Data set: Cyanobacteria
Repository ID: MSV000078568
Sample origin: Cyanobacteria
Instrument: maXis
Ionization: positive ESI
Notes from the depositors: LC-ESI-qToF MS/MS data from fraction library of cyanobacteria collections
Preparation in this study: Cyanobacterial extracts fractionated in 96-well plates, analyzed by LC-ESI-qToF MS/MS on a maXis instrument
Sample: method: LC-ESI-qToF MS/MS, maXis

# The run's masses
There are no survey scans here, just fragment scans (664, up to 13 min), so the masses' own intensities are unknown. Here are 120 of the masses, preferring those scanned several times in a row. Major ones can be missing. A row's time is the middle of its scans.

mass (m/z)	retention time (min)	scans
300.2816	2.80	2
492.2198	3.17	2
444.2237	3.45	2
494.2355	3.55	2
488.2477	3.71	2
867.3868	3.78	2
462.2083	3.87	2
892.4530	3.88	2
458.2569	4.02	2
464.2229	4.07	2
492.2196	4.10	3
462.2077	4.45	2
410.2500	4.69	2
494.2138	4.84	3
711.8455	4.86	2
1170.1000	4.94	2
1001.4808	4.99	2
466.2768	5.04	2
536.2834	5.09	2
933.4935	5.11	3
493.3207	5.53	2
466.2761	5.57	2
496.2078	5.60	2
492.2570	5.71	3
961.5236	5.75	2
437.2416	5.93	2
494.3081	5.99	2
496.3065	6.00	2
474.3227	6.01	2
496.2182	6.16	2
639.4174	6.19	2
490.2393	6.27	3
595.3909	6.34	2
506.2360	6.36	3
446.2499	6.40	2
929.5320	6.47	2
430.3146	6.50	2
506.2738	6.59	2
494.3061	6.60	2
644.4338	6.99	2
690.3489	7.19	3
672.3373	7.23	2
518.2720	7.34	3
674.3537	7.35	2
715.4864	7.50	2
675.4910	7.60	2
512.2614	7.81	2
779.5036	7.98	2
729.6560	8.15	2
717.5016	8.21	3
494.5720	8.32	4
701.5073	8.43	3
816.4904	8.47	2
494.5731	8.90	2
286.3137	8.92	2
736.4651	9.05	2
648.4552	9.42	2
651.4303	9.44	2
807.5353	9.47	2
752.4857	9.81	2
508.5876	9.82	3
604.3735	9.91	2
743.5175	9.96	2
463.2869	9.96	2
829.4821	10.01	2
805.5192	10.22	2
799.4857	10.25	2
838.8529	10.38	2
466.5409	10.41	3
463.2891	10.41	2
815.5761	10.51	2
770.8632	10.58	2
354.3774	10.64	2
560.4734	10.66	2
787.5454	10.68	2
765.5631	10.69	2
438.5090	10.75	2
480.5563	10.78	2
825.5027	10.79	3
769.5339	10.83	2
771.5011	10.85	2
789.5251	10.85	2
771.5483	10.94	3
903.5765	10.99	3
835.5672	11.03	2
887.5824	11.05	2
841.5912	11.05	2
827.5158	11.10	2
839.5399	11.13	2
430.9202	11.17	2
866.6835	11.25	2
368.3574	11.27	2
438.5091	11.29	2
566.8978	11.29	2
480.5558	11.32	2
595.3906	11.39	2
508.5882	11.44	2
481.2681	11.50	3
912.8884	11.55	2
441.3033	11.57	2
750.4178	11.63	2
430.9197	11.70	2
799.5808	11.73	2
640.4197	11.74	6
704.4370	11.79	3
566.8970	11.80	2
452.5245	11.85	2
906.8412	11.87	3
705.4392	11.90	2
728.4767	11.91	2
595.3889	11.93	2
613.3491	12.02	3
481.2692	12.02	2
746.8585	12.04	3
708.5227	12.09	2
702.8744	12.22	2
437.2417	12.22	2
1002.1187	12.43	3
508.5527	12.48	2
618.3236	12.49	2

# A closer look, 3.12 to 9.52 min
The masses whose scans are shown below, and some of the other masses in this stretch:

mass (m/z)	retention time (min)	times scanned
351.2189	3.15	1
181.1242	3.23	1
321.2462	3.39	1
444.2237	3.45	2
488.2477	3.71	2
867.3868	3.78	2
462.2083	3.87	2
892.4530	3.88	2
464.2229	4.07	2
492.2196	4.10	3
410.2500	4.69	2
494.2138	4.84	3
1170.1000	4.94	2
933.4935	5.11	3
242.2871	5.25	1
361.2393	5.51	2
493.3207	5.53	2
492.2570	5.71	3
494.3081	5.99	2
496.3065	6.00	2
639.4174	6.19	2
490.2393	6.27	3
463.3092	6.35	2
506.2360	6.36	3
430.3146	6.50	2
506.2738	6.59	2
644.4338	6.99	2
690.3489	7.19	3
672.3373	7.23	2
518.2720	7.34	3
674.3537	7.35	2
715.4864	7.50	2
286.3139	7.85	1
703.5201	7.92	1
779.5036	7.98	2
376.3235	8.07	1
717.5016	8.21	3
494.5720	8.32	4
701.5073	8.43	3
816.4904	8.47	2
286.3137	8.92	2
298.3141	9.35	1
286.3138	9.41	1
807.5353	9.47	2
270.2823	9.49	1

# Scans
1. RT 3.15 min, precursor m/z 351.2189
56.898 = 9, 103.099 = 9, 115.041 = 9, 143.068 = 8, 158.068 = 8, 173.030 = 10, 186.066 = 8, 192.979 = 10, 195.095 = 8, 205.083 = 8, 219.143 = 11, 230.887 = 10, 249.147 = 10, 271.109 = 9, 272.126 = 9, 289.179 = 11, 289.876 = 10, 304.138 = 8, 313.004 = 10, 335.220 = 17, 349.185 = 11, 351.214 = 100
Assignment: Ion formula probably C20H31O5+. Another ion of the same compound would help confirm this.

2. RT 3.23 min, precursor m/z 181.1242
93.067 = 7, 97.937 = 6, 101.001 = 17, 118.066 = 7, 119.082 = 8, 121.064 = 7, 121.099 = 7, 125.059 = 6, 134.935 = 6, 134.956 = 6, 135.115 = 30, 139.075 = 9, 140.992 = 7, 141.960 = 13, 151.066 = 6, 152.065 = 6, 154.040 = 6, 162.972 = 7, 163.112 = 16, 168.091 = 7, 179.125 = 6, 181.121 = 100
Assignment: Tentatively Dihydroactinidiolide, CC1(C)CCCC2(C)OC(=O)C=C12 (C11H16O2, [M+H]+).

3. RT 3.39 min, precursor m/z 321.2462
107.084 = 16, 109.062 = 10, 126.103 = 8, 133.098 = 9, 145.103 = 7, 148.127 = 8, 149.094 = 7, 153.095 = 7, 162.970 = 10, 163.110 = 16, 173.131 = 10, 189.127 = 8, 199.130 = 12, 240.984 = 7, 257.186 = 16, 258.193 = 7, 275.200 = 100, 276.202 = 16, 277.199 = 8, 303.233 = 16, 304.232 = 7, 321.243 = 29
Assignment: Ion formula probably C20H33O3+. A better scan would help confirm this. (p = 0.79).
Fragment ions: 321.243 = C20H33O3+ precursor; 303.233 = C20H31O2+ loss of H2O; 275.200 = C18H27O2+ loss of C2H6O; 189.127 = C13H17O+; 173.131 = C13H17+; 163.110 = C11H15O+; 107.084 = C8H11+

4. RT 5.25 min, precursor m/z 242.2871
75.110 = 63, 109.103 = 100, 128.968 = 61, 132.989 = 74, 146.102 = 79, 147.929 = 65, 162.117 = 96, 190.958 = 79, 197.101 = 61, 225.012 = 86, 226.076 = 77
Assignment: Ion formula probably C16H36N+. A better scan would help confirm this.

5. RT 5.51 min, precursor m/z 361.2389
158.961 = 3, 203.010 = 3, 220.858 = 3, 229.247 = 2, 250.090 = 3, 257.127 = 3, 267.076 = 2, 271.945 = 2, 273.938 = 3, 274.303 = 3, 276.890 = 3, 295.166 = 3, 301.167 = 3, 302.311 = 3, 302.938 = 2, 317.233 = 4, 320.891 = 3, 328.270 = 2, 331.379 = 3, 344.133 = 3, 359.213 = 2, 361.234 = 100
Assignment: Ion formula probably C22H33O4+. A better scan would help confirm this.

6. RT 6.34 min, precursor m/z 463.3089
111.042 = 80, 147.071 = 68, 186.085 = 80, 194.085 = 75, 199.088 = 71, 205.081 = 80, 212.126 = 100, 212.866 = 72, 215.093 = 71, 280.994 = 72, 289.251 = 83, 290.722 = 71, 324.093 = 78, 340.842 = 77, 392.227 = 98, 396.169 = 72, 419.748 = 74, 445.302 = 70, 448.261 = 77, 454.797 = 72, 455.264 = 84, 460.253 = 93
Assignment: Ion formula probably C25H44NaO6+. Another ion of the same compound would help confirm this.

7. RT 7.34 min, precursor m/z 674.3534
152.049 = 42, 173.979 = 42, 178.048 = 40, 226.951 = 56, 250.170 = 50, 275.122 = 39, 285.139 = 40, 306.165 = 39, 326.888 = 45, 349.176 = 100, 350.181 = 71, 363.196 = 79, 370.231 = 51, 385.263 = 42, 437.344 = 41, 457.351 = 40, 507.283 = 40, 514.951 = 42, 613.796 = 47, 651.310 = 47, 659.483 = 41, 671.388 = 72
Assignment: Tentatively Naloxegol, C=CCN1CCC23c4c5ccc(O)c4OC2C(OCCOCCOCCOCCOCCOCCOCCOC)CCC3(O)C1C5 (C34H53NO11, [M+Na]+). (p = 0.56).
Fragment ions: 306.165 = C15H25NNaO4+; 275.122 = C14H20NaO4+

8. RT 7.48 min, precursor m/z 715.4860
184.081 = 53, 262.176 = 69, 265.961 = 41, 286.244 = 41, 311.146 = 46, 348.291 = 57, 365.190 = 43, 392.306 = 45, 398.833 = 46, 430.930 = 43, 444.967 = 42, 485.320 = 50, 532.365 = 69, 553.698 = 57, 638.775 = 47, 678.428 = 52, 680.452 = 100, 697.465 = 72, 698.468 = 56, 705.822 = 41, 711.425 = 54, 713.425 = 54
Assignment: Ion formula probably C44H68NaO6+. A better scan would help confirm this.

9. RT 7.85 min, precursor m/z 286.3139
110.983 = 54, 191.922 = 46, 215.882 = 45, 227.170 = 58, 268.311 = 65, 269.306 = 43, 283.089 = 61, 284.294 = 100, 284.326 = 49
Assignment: Ion formula probably C18H40NO+. A better scan would help confirm this.

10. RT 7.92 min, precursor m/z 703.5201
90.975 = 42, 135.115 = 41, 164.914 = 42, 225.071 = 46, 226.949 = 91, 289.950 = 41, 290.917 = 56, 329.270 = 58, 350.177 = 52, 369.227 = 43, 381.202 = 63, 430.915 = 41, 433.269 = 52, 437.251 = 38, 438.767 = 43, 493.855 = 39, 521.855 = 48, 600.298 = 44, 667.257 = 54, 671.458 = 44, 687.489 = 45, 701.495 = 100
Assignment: Ion formula probably C40H72NaO8+. Another ion of the same compound would help confirm this.

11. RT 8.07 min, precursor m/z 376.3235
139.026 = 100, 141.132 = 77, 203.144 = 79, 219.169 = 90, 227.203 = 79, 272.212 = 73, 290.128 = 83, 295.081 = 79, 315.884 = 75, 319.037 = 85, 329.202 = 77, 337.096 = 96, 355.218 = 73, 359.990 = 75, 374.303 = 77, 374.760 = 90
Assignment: Ion formula probably C24H42NO2+. A better scan would help confirm this.

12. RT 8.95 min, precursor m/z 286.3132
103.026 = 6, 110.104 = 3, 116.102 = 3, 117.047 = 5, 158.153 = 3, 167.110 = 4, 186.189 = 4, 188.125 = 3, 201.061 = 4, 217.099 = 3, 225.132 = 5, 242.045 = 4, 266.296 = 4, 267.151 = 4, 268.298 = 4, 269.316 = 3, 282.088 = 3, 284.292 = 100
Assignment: Ion formula probably C18H40NO+. A better scan would help confirm this.

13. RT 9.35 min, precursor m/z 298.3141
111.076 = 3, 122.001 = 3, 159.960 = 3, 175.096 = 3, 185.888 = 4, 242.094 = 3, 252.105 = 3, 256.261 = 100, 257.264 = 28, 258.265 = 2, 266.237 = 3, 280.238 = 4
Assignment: Ion formula probably C19H40NO+. A better scan would help confirm this. (p = 0.73).
Fragment ions: 256.261 = C16H34NO+ loss of C3H6
Structure candidates for C19H39NO [M+H]+, most likely first: Palmitoylisopropylamide, CCCCCCCCCCCCCCCC(=O)NC(C)C: 28%; none of these: 72%

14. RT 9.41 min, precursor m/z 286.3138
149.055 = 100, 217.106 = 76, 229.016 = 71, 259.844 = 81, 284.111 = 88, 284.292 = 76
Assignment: Composition C18H40NO+; not identified further. A better scan would help confirm this.

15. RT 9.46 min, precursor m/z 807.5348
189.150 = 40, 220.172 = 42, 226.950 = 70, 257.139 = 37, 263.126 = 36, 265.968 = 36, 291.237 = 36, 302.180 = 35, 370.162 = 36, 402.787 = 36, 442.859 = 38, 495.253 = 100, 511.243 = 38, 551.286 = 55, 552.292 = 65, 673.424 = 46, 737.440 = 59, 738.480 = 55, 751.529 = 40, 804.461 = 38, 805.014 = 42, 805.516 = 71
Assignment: Ion formula probably C44H81KO8P+. Another ion of the same compound would help confirm this.

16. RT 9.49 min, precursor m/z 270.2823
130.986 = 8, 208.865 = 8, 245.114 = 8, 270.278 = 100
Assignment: Ion formula probably C17H36NO+. A better scan would help confirm this.

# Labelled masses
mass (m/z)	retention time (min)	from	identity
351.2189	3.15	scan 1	tentatively C20H31O5+
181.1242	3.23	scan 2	tentatively Dihydroactinidiolide, C11H16O2 [M+H]+
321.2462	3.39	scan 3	tentatively C20H33O3+
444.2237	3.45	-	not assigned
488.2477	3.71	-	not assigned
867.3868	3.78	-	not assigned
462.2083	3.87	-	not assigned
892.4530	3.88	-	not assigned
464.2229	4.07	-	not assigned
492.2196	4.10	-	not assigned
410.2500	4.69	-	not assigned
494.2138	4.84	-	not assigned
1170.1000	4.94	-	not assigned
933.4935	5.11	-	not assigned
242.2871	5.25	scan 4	tentatively C16H36N+
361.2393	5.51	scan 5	tentatively C22H33O4+
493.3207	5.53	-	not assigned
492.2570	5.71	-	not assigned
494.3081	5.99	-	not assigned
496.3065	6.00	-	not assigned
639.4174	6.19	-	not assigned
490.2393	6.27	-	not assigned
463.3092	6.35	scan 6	tentatively C25H44NaO6+
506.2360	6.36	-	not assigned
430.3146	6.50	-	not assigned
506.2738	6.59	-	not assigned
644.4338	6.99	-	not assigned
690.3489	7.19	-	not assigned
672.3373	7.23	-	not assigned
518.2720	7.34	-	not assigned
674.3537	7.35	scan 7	tentatively Naloxegol, C34H53NO11 [M+Na]+, usually a lab contaminant
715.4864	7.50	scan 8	tentatively C44H68NaO6+
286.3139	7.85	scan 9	tentatively C18H40NO+
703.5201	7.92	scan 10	tentatively C40H72NaO8+
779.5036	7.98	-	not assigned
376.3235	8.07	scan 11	tentatively C24H42NO2+
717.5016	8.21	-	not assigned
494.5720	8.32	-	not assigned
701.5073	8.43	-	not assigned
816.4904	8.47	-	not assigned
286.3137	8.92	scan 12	tentatively C18H40NO+
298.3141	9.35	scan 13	tentatively C19H40NO+
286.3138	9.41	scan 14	probably C18H40NO+
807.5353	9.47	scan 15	tentatively C44H81KO8P+
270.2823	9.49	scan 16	tentatively C17H36NO+